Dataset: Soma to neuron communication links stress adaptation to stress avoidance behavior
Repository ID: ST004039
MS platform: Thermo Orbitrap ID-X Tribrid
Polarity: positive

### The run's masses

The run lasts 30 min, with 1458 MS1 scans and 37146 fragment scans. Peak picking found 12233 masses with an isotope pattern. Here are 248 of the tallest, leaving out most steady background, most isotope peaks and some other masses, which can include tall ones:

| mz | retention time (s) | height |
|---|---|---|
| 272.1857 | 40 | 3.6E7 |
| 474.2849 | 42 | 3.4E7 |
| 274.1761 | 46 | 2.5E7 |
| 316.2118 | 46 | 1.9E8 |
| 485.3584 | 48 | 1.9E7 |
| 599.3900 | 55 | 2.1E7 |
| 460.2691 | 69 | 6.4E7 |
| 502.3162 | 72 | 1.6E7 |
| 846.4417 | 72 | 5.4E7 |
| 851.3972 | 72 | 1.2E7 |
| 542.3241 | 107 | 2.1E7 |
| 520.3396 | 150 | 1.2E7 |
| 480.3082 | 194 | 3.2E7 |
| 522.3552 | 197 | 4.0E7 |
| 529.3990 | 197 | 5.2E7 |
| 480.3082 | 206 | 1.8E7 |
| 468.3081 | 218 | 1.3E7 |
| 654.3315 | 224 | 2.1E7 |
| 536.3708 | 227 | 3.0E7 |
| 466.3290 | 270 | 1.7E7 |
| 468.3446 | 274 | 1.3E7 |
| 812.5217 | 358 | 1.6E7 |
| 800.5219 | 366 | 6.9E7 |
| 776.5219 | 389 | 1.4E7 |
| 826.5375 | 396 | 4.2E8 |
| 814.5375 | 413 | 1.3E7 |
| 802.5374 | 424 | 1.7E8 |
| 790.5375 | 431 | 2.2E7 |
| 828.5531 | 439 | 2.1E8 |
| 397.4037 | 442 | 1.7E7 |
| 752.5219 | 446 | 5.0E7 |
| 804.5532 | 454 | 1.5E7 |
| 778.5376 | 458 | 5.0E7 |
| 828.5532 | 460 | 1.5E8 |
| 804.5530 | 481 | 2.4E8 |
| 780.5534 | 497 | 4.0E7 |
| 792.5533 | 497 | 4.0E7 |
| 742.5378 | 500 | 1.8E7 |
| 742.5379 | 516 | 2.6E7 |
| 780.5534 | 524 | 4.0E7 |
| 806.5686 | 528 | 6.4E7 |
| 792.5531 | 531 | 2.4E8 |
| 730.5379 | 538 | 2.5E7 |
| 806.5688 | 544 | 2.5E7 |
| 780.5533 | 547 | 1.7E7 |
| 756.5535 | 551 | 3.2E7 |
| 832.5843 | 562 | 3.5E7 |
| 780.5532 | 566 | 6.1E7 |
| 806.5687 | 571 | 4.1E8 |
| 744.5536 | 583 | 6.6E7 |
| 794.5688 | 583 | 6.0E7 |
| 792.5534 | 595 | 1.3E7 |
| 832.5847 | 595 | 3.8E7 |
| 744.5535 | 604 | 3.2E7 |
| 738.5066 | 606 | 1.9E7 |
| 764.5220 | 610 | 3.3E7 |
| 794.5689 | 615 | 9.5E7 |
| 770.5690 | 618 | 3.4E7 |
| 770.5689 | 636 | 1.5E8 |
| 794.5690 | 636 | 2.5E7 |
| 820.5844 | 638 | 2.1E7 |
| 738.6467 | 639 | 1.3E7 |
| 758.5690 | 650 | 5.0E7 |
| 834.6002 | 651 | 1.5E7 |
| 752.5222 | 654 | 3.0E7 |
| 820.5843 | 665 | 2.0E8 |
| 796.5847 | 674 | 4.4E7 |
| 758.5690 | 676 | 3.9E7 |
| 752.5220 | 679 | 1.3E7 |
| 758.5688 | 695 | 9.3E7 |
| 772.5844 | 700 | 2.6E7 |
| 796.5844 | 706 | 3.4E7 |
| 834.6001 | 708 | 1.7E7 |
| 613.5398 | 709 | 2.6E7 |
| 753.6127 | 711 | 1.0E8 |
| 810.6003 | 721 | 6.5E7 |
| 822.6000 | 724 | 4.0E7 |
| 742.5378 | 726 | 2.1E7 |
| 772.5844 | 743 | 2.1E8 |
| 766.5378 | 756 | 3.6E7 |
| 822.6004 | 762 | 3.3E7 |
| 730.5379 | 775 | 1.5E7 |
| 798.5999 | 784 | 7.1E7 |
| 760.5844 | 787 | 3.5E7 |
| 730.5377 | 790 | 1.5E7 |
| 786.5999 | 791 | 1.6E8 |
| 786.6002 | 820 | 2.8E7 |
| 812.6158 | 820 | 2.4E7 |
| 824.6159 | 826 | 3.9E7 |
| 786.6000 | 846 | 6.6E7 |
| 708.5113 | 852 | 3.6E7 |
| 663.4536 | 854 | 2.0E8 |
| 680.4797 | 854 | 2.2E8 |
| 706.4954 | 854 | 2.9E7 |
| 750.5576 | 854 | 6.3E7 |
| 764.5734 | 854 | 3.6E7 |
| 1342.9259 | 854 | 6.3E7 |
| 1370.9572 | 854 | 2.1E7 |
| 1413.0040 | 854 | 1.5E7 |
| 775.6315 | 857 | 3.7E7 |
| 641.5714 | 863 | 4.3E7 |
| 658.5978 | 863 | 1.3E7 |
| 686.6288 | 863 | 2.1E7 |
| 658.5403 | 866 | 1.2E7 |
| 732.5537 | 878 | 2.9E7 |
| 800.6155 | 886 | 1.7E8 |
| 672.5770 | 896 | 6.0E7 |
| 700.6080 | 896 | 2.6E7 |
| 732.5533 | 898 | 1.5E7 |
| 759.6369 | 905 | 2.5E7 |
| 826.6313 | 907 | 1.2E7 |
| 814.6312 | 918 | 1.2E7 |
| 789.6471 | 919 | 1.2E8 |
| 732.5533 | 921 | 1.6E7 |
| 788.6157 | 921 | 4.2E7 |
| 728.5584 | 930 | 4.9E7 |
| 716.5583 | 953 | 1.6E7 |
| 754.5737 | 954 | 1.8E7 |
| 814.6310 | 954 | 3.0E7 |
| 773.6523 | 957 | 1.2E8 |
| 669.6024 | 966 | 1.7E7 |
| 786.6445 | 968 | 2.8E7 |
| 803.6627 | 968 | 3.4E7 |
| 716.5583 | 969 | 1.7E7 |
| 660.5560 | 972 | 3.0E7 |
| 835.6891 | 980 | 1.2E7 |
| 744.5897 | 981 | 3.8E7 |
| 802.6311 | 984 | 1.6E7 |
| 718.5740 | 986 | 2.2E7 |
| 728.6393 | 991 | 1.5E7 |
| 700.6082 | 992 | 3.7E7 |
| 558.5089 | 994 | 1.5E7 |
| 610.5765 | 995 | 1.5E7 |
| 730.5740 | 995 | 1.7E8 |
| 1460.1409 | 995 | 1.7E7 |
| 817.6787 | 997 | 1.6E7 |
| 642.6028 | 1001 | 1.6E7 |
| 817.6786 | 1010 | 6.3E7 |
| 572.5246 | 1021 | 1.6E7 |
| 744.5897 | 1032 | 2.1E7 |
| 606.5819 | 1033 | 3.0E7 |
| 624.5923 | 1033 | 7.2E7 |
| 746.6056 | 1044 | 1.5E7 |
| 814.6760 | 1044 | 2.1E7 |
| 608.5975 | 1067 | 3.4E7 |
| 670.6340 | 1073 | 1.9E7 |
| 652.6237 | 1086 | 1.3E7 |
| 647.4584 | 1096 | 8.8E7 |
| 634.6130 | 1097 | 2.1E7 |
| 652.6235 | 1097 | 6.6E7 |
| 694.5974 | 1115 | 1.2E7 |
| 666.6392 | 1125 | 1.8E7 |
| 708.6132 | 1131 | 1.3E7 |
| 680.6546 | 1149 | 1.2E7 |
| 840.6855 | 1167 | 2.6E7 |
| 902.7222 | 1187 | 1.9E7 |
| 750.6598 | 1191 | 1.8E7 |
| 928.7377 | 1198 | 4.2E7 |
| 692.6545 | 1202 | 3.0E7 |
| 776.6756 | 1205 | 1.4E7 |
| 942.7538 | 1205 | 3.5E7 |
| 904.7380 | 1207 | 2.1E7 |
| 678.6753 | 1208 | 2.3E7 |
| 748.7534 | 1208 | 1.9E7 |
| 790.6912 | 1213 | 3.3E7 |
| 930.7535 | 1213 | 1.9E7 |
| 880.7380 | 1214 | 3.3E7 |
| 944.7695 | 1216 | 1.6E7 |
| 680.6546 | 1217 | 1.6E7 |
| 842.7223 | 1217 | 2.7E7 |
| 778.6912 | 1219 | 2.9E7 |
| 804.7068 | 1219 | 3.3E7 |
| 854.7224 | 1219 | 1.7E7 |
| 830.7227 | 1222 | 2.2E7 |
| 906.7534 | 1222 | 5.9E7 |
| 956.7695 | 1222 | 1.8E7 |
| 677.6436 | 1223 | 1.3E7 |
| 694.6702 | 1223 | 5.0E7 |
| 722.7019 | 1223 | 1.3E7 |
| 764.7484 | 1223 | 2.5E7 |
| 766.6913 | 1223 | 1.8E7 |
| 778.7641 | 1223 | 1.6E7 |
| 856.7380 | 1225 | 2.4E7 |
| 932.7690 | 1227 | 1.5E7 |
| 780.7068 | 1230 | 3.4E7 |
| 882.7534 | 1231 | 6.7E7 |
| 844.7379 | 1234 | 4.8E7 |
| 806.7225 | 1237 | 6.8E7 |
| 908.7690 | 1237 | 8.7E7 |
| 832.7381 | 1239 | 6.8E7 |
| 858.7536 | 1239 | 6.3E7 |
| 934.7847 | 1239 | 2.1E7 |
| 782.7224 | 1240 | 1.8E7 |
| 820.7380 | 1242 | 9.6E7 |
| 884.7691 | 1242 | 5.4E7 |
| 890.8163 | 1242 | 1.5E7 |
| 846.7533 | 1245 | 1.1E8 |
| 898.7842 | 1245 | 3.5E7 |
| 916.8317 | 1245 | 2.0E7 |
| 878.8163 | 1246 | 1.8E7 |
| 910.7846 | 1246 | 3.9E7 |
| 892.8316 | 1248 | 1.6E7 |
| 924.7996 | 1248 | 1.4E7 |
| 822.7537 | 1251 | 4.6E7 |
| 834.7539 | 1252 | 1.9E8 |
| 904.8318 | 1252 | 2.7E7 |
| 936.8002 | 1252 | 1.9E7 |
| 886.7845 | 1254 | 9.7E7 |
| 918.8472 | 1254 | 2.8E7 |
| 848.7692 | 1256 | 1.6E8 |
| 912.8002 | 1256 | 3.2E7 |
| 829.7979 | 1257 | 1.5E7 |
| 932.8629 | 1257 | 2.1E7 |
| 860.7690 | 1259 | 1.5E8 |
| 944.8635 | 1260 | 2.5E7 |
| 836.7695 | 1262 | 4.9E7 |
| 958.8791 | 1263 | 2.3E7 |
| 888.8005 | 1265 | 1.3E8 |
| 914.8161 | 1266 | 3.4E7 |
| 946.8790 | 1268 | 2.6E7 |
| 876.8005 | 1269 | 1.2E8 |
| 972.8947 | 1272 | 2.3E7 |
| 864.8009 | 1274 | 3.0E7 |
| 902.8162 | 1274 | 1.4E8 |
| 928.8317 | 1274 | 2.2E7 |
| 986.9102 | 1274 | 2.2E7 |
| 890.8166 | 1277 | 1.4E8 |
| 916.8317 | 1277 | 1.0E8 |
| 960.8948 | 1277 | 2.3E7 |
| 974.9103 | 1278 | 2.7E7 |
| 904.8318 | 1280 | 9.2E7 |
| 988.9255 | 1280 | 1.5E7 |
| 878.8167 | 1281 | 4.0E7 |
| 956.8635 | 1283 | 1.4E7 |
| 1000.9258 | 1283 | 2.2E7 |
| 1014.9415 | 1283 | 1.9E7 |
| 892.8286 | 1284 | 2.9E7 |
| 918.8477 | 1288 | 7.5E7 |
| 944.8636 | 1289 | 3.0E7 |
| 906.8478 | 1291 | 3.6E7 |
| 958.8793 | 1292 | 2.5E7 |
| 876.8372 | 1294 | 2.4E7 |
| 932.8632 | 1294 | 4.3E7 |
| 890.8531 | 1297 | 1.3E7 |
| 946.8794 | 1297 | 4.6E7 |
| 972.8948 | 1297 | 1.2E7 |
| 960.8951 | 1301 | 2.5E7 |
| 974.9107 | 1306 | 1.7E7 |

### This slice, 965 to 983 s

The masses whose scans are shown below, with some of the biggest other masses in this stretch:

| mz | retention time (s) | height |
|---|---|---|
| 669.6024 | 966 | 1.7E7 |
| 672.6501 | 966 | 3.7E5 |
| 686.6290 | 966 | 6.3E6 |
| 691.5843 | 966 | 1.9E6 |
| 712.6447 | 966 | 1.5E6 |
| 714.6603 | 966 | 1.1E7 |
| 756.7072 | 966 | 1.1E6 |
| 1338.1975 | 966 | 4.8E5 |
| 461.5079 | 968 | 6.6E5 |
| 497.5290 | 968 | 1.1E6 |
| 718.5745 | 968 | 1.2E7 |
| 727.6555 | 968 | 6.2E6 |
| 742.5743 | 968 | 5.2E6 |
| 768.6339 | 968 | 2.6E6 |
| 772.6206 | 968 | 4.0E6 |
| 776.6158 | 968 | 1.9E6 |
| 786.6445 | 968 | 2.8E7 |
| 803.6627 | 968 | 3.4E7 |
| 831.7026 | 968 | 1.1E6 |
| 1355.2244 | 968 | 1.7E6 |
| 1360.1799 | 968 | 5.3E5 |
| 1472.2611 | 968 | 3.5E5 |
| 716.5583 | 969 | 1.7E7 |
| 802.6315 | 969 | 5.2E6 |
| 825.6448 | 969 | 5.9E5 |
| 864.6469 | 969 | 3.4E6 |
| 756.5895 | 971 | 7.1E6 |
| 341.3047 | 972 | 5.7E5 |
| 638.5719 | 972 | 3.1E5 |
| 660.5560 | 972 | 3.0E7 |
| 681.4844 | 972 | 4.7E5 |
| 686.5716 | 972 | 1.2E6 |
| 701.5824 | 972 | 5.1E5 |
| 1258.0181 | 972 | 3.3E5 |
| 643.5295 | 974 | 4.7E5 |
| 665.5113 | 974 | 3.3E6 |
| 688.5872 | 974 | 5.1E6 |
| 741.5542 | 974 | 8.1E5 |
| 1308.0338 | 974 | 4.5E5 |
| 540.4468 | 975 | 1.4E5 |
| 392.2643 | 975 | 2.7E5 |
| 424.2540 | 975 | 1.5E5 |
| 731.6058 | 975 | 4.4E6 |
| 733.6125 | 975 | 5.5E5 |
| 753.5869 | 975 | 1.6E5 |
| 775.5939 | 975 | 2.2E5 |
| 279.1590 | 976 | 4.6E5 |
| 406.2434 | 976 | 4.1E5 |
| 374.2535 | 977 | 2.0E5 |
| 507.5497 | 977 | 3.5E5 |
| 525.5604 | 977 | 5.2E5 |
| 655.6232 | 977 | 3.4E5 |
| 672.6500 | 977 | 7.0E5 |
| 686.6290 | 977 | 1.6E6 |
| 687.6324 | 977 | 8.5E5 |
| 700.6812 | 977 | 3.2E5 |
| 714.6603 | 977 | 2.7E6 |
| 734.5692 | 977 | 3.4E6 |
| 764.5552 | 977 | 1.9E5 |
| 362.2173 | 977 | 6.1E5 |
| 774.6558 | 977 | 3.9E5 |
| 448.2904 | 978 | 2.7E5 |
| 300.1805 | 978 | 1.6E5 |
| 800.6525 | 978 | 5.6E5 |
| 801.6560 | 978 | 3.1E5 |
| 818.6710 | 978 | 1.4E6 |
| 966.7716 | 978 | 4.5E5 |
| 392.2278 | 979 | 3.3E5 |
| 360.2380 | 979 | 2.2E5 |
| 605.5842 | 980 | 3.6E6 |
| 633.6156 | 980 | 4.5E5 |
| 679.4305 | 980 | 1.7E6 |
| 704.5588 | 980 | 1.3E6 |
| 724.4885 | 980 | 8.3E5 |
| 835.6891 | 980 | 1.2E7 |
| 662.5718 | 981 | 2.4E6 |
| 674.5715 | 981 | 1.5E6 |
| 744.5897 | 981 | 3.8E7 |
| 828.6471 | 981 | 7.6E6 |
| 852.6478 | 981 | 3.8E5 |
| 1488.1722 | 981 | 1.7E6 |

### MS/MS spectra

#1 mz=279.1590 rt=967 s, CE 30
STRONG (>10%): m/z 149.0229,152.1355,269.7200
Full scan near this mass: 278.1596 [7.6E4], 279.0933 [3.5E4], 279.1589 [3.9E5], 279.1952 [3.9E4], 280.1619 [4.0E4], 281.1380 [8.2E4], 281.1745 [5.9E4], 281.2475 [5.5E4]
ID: Likely formula C16H22O4 ([M+H]+, ion C16H23O4+).
Peak assignments: 149.0229: C8H5O3+ (C8H18O lost)
Possible structures for C16H22O4 [M+H]+ (probability): 0.26 Dibutyl phthalate, CCCCOC(=O)c1ccccc1C(=O)OCCCC; 0.05 Octyl hydrogen phthalate, CCCCCCCCOC(=O)c1ccccc1C(=O)O; 0.04 Diisobutyl phthalate, CC(C)COC(=O)c1ccccc1C(=O)OCC(C)C; 0.03 MEHP, CCCCC(CC)COC(=O)c1ccccc1C(=O)O; 0.62 other

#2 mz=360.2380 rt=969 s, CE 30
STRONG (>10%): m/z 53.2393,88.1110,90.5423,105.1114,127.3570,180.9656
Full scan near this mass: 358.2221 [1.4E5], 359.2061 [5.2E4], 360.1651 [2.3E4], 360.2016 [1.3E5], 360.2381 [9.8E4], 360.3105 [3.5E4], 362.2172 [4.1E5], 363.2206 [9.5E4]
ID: Best ion formula, uncertain: C18H34NO6+. This scan alone may not settle the call. Much of the strong signal is not assigned to this ion. The spectrum may be mixed.

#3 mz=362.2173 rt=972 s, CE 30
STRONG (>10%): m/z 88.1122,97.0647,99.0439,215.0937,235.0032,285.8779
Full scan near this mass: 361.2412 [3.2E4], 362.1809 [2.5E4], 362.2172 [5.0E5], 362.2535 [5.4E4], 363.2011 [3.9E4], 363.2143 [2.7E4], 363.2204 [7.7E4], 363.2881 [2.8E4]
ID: The ion is C17H32NO7+. This scan alone may not settle the call.
Peak assignments: 97.0647: C6H9O+; 99.0439: C5H7O2+

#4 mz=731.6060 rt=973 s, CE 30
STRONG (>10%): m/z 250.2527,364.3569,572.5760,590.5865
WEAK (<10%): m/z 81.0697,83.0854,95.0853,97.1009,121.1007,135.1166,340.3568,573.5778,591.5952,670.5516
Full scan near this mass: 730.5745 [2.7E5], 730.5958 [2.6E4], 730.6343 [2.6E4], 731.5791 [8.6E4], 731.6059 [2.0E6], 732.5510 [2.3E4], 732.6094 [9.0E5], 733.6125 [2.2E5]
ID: The ion is C41H84N2O6P+. Class: Organic phosphoric acids and derivatives.
Peak assignments: 95.0853: C7H11+; 121.1007: C9H13+; 250.2527: C17H32N+; 364.3569: C24H46NO+; 572.5760: C39H74NO+; 590.5865: C39H76NO2+ (C2H8NO4P lost); 670.5516: C39H77NO5P+ (C2H7NO lost)

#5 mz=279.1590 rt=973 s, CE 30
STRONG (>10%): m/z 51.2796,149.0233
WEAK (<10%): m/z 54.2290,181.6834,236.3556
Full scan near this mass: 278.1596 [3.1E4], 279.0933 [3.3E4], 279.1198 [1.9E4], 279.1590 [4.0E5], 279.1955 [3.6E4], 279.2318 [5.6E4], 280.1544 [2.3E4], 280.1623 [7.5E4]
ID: Likely formula C16H22O4 ([M+H]+, ion C16H23O4+). This scan alone may not settle the call.
Peak assignments: 149.0233: C8H5O3+ (C8H18O lost)
Possible structures for C16H22O4 [M+H]+ (probability): 0.29 Dibutyl phthalate, CCCCOC(=O)c1ccccc1C(=O)OCCCC; 0.17 Diisobutyl phthalate, CC(C)COC(=O)c1ccccc1C(=O)OCC(C)C; 0.03 Octyl hydrogen phthalate, CCCCCCCCOC(=O)c1ccccc1C(=O)O; 0.51 other

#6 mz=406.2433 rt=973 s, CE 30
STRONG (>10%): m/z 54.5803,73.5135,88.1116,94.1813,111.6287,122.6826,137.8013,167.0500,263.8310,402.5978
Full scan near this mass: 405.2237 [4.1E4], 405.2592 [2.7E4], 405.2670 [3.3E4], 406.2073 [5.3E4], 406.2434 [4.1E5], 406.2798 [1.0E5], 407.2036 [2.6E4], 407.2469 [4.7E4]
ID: Best ion formula, uncertain: C19H36NO8+. This scan alone may not settle the call. Much of the strong signal is not assigned to this ion.

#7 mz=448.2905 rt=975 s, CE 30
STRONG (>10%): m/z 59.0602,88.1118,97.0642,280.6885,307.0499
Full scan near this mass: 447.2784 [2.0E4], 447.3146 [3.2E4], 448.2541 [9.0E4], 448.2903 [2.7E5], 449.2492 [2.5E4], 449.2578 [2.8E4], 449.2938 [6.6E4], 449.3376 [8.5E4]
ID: By mass alone: 97.0642 C6H9O+, 88.1118 C5H14N+, 59.0602 C2H7N2+.

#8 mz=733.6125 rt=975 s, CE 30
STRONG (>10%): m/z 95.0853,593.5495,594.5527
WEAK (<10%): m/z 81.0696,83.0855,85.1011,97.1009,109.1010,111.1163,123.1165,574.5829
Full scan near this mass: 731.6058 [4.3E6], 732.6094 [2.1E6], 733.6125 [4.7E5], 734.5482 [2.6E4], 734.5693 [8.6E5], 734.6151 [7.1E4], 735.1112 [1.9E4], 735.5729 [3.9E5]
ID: By mass alone: 109.1010 C8H13+, 97.1009 C7H13+, 95.0853 C7H11+, 85.1011 C6H13+.

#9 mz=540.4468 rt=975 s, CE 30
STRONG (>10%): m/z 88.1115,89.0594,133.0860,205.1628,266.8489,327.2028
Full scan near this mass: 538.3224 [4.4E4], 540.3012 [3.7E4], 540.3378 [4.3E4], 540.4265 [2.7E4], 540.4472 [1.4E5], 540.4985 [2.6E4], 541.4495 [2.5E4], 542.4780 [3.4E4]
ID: Tentatively CCCCCCCCCCCCCCOCCOCCOCCOCCOCCOCCOCCO or a related isomer (C28H58O8, [M+NH4]+).

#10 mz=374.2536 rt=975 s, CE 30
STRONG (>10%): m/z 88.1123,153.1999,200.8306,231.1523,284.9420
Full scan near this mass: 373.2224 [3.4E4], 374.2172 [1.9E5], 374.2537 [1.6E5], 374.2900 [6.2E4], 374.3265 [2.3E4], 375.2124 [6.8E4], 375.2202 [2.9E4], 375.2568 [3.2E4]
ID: Best ion formula, uncertain: C19H36NO6+. This scan alone may not settle the call. Much of the strong signal is not assigned to this ion. The spectrum may be mixed.

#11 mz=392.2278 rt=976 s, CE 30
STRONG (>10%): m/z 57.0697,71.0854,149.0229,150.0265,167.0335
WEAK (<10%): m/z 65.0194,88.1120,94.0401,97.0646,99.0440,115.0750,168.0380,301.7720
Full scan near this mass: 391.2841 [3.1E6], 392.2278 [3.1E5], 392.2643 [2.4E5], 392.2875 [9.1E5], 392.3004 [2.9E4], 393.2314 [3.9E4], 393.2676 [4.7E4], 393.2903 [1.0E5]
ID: Best ion formula, uncertain: C18H34NO8+. This spectrum alone may not be enough to confirm it. The spectrum may be mixed.
Peak assignments: 57.0697: C4H9+; 71.0854: C5H11+; 115.0750: C6H11O2+; 149.0229: C8H5O3+; 167.0335: C8H7O4+

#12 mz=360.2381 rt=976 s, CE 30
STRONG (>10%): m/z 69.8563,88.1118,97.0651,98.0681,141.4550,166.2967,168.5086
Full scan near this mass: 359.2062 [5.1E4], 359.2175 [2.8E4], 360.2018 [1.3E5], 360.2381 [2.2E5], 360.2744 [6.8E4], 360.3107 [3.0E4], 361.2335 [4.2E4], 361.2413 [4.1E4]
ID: Best ion formula, uncertain: C18H34NO6+. This scan alone may not settle the call. Much of the strong signal is not assigned to this ion. The spectrum may be mixed.

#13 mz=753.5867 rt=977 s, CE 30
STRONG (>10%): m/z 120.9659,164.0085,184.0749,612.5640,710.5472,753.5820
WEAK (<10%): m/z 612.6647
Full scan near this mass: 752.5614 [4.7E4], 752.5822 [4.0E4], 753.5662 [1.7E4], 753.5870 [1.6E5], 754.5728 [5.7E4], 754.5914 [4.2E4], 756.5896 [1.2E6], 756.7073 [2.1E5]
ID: The ion is C41H83N2NaO6P+. Another ion of the same compound would help confirm this.

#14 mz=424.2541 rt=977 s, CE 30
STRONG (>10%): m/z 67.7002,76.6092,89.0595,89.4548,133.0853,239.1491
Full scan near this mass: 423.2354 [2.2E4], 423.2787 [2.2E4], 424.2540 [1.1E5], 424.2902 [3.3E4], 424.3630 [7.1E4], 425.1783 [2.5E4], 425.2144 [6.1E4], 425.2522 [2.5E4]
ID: Best ion formula, uncertain: C19H38NO9+. Another ion of the same compound would help confirm this. The spectrum may be mixed.
Peak assignments: 89.0595: C4H9O2+; 133.0853: C6H13O3+; 239.1491: C10H23O6+ (C9H15NO3 lost)

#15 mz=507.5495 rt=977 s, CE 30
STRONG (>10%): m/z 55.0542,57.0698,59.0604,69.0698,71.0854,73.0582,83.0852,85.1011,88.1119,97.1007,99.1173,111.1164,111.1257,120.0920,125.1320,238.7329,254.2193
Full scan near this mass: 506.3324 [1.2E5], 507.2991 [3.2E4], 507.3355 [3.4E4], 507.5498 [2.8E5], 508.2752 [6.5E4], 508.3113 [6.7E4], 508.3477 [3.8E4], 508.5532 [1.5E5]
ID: Best ion formula, uncertain: C35H71O+.
Peak assignments: 55.0542: C4H7+; 57.0698: C4H9+; 69.0698: C5H9+; 71.0854: C5H11+; 83.0852: C6H11+; 85.1011: C6H13+; 97.1007: C7H13+; 99.1173: C7H15+; 111.1164: C8H15+; 125.1320: C9H17+
Possible structures for C35H70O [M+H]+ (probability): 0.05 6-pentatriacontanone, CCCCCCCCCCCCCCCCCCCCCCCCCCCCCC(=O)CCCCC; 0.04 18-pentatriacontanone, CCCCCCCCCCCCCCCCCC(=O)CCCCCCCCCCCCCCCCC; 0.04 pentatriacontan-16-one, CCCCCCCCCCCCCCCCCCCC(=O)CCCCCCCCCCCCCCC; 0.04 pentatriacontan-8-one, CCCCCCCCCCCCCCCCCCCCCCCCCCCC(=O)CCCCCCC; 0.83 other

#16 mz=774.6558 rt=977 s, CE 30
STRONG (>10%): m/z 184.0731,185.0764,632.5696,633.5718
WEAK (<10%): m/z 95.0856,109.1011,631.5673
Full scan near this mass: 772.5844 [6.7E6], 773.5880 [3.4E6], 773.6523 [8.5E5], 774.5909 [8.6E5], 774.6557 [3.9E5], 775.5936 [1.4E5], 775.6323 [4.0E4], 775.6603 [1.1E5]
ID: Probably SM 39:1;O2, C44H89N2O6P, as [M+H]+. The selected precursor is its M+1 isotope peak. The spectrum may be mixed.

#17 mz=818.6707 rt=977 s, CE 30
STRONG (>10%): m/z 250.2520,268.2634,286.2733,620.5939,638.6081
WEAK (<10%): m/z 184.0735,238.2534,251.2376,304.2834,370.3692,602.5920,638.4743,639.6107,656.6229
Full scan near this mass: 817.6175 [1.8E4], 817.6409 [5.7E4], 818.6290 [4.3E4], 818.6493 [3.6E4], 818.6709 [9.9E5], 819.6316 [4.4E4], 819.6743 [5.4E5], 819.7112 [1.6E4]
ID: Lipid HexCer 40:0;O4 (C46H91NO10, [M+H]+); chains and positions are not fixed.
Peak assignments: 250.2520: C17H32N+; 268.2634: C17H34NO+; 286.2733: C17H36NO2+; 638.6081: C40H80NO4+ (C6H12O6 lost)

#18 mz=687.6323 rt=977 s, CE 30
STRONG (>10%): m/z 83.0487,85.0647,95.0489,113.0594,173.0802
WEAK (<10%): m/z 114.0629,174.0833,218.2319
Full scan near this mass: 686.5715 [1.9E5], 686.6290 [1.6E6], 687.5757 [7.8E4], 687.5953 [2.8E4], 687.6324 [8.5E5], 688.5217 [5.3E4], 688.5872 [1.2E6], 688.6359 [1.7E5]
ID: Best ion formula, uncertain: C41H84NO6+. The selected precursor is its M+1 isotope peak.

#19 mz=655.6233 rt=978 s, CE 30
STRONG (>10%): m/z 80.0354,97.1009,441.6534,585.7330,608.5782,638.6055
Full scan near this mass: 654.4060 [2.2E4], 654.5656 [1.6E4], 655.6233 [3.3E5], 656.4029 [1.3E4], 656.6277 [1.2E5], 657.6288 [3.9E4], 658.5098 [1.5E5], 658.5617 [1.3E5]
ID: Likely inorganic or metal-containing ion.

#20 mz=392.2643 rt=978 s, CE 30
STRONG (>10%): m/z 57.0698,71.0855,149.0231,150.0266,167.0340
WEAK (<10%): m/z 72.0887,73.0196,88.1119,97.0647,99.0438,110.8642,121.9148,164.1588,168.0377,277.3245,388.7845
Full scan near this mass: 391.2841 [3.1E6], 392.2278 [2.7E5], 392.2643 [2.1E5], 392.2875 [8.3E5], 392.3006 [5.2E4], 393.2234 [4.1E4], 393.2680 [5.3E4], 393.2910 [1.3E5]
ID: Best ion formula, uncertain: C19H38NO7+. Another ion of the same compound would help confirm this. The spectrum may be mixed.
Peak assignments: 57.0698: C4H9+; 71.0855: C5H11+; 88.1119: C5H14N+; 97.0647: C6H9O+; 99.0438: C5H7O2+; 149.0231: C8H5O3+; 167.0340: C8H7O4+

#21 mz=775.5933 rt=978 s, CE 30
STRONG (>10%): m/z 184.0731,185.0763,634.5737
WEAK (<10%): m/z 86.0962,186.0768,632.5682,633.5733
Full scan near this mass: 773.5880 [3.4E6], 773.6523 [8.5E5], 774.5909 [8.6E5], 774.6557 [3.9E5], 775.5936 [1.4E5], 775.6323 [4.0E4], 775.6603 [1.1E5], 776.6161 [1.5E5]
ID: Best ion formula, uncertain: C42H84N2O8P+. Another ion of the same compound would help confirm this. The spectrum may be mixed.
Peak assignments: 184.0731: C5H15NO4P+

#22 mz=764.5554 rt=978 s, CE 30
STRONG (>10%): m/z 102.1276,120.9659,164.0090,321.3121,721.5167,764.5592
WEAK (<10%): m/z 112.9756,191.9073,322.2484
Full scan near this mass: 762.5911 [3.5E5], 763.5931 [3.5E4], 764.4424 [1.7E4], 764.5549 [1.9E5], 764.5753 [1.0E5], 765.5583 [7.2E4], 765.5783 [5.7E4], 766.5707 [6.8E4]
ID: Best ion formula, uncertain: C42H80NNaO7P+.
Peak assignments: 102.1276: C6H16N+; 164.0090: C2H8NNaO4P+; 321.3121: C20H42NaO+; 764.5592: precursor

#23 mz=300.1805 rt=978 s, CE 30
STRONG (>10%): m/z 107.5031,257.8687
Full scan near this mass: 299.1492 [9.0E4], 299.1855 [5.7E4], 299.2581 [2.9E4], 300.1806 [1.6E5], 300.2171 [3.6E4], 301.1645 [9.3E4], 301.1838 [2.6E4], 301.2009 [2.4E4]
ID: Best ion formula, uncertain: C15H26NO5+. This scan alone may not settle the call. Much of the strong signal is not assigned to this ion.

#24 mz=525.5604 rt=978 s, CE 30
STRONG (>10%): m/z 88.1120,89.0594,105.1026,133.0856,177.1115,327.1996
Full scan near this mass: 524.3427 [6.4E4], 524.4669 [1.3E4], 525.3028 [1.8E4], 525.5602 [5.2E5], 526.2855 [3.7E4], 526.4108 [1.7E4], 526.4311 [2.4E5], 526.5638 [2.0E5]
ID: By mass alone: 133.0856 C6H13O3+, 89.0594 C4H9O2+, 88.1120 C5H14N+. Often a marker: 133.0856 (polyethylene glycol unit), 89.0594 (polyethylene glycol unit); isomers are possible.

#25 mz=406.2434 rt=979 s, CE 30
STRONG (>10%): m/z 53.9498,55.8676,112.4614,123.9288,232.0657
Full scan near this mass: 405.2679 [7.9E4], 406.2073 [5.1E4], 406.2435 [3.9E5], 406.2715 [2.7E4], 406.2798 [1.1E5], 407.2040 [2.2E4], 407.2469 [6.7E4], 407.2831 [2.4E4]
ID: Best ion formula, uncertain: C19H36NO8+. This scan alone may not settle the call. Much of the strong signal is not assigned to this ion.

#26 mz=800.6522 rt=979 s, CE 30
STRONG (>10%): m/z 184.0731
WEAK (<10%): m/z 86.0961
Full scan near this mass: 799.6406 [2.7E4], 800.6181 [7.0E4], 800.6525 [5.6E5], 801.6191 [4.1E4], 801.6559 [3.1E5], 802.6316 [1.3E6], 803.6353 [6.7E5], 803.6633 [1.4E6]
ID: Likely formula C46H90NO7P ([M+H]+, ion C46H91NO7P+).
Peak assignments: 184.0731: C5H15NO4P+

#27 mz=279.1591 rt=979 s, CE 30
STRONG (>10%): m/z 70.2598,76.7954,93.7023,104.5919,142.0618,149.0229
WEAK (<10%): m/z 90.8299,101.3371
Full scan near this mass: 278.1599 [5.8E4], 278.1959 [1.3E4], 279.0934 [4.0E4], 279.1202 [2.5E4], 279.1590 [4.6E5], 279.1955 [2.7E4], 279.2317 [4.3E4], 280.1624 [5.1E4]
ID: Likely formula C16H22O4 ([M+H]+, ion C16H23O4+). This scan alone may not settle the call.
Peak assignments: 149.0229: C8H5O3+ (C8H18O lost)
Possible structures for C16H22O4 [M+H]+ (probability): 0.29 Dibutyl phthalate, CCCCOC(=O)c1ccccc1C(=O)OCCCC; 0.14 Diisobutyl phthalate, CC(C)COC(=O)c1ccccc1C(=O)OCC(C)C; 0.03 Octyl hydrogen phthalate, CCCCCCCCOC(=O)c1ccccc1C(=O)O; 0.54 other

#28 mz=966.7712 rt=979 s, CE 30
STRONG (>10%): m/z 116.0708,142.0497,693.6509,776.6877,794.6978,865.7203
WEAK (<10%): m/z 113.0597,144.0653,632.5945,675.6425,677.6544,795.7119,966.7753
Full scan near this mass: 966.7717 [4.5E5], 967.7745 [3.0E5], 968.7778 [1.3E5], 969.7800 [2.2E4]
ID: By mass alone: 144.0653 C6H10NO3+, 142.0497 C6H8NO3+, 116.0708 C5H10NO2+, 113.0597 C6H9O2+.

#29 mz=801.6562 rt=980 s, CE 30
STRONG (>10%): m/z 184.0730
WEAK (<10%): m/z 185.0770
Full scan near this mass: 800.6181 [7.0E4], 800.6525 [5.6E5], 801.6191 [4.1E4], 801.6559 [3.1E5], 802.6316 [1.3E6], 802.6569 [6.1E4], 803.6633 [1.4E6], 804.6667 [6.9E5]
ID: Probably PC O-38:2, C46H90NO7P, as [M+H]+. The selected precursor is its M+1 isotope peak.

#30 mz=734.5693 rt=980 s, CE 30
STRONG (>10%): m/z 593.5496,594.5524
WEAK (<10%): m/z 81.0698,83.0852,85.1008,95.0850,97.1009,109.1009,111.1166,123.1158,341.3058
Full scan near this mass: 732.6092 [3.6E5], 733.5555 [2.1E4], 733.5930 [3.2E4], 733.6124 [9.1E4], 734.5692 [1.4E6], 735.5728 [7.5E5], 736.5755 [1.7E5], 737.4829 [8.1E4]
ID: Fragments are those of a phosphatidylethanolamine. Mass fits PE 35:0, C40H80NO8P, as [M+H]+.
Peak assignments: 81.0698: C6H9+; 83.0852: C6H11+; 85.1008: C6H13+; 95.0850: C7H11+; 97.1009: C7H13+; 109.1009: C8H13+; 123.1158: C9H15+; 593.5496: C38H73O4+ (C2H8NO4P lost)

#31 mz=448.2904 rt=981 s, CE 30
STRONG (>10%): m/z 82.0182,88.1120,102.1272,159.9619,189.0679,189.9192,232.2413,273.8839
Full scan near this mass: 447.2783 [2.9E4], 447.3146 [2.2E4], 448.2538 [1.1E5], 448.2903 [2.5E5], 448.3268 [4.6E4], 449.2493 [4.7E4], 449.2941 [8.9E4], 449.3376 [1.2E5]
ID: By mass alone: 102.1272 C6H16N+, 88.1120 C5H14N+.

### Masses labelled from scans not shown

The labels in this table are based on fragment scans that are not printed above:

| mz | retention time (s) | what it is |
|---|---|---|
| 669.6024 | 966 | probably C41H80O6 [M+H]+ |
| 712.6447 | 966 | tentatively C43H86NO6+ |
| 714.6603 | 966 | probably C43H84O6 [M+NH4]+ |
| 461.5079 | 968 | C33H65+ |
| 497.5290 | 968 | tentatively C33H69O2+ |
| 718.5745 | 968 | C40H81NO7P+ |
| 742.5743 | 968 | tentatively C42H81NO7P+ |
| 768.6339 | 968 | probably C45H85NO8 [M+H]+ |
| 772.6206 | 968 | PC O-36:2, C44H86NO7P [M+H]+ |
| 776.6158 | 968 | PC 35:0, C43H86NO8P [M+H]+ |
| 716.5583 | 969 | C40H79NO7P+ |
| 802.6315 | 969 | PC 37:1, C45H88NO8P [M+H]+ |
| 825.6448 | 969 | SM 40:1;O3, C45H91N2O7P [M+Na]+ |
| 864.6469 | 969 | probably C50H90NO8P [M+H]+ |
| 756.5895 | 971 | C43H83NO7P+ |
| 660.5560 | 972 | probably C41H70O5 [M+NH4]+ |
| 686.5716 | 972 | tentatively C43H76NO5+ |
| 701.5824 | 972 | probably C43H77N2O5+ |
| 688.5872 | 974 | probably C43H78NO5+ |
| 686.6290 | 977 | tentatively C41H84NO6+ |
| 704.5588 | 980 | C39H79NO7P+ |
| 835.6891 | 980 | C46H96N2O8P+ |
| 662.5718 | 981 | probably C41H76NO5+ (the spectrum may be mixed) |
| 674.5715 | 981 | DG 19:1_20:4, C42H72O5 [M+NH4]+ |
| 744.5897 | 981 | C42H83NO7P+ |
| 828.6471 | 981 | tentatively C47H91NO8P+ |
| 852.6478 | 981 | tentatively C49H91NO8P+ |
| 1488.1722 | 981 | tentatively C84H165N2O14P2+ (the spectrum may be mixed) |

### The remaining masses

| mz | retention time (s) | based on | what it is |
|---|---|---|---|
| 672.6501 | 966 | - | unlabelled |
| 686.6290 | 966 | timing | probably [M+NH4]+ of the molecule that gives 669.6024 (C41H80O6) |
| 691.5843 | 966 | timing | probably [M+Na]+ of the molecule that gives 669.6024 (C41H80O6) |
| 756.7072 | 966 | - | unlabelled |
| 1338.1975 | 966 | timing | probably [2M+H]+ of the molecule that gives 669.6024 (C41H80O6) |
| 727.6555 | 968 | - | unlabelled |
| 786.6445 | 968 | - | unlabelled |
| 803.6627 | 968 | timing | probably [M+H]+ of the molecule that gives 825.6448 (SM 40:1;O3) |
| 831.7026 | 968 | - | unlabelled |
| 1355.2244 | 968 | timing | probably [2M+NH4]+ of the molecule that gives 669.6024 (C41H80O6) |
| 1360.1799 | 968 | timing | probably [2M+Na]+ of the molecule that gives 669.6024 (C41H80O6) |
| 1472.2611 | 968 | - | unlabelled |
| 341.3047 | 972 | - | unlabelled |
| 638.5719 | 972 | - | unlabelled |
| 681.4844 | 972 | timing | probably [M+K]+ of the molecule that gives 660.5560 (C41H70O5) |
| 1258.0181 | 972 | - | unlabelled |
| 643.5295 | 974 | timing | probably [M+H]+ of the molecule that gives 660.5560 (C41H70O5) |
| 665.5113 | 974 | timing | probably [M+Na]+ of the molecule that gives 660.5560 (C41H70O5) |
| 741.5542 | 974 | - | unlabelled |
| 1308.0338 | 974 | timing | probably [2M+Na]+ of the molecule that gives 660.5560 (C41H70O5) |
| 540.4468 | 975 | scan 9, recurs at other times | tentatively CCCCCCCCCCCCCCOCCOCCOCCOCCOCCOCCOCCO or an isomer, C28H58O8 [M+NH4]+, usually a lab contaminant (perhaps background, or a peak's tail) |
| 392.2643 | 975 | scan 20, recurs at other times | tentatively C19H38NO7+ (the spectrum may be mixed) (perhaps background, or a peak's tail) |
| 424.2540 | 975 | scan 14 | tentatively C19H38NO9+ (the spectrum may be mixed) |
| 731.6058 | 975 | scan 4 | C41H84N2O6P+ |
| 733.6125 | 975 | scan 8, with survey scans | probably an isotope peak of 731.6058 |
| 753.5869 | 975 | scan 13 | probably C41H83N2NaO6P+ |
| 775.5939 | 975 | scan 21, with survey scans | probably an isotope peak of 772.5845, and not the ion that its scan alone suggests |
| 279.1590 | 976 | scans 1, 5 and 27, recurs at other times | probably C16H22O4 [M+H]+ (perhaps background, or a peak's tail) |
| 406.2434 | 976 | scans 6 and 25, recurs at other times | tentatively C19H36NO8+ (the spectrum may be mixed) (perhaps background, or a peak's tail) |
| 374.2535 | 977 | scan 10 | tentatively C19H36NO6+ (the spectrum may be mixed) |
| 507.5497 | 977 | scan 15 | tentatively C35H71O+ |
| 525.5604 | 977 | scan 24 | unlabelled |
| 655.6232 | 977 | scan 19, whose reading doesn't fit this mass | unlabelled |
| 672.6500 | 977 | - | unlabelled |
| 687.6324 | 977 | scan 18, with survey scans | probably an isotope peak of 686.6290 |
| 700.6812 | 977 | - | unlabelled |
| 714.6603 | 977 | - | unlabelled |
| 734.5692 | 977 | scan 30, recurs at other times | PE 35:0, C40H80NO8P [M+H]+ (perhaps background, or a peak's tail) |
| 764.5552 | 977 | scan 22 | tentatively C42H80NNaO7P+ |
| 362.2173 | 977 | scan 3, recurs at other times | probably C17H32NO7+ (perhaps background, or a peak's tail) |
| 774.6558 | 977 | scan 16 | perhaps an isotope peak of C44H90N2O6P+ |
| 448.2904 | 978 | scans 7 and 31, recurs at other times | unlabelled (perhaps background, or a peak's tail) |
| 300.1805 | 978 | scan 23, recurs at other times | tentatively C15H26NO5+ (the spectrum may be mixed) (perhaps background, or a peak's tail) |
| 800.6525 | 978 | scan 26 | probably C46H90NO7P [M+H]+ |
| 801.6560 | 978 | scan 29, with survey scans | probably an isotope peak of 800.6525 |
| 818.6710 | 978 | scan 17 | HexCer 40:0;O4, C46H91NO10 [M+H]+ |
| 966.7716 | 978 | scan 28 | unlabelled |
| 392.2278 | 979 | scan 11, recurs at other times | tentatively C18H34NO8+ (the spectrum may be mixed) (perhaps background, or a peak's tail) |
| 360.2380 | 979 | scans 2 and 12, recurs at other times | tentatively C18H34NO6+ (the spectrum may be mixed) (perhaps background, or a peak's tail) |
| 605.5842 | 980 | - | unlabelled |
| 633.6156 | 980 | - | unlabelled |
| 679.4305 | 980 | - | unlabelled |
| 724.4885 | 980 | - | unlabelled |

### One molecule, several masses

- At 966 s, 6 masses probably come from one molecule, C41H80O6: 669.6024 [M+H]+, 691.5843 [M+Na]+, 686.6290 [M+NH4]+, 1338.1975 [2M+H]+, 1360.1799 [2M+Na]+ and 1355.2244 [2M+NH4]+.
- At 969 s, 2 masses probably come from one molecule, SM 40:1;O3 (C45H91N2O7P): 825.6448 [M+Na]+ and 803.6627 [M+H]+.
- At 972 s, 5 masses probably come from one molecule, C41H70O5: 660.5560 [M+NH4]+, 643.5295 [M+H]+, 665.5113 [M+Na]+, 681.4844 [M+K]+ and 1308.0338 [2M+Na]+.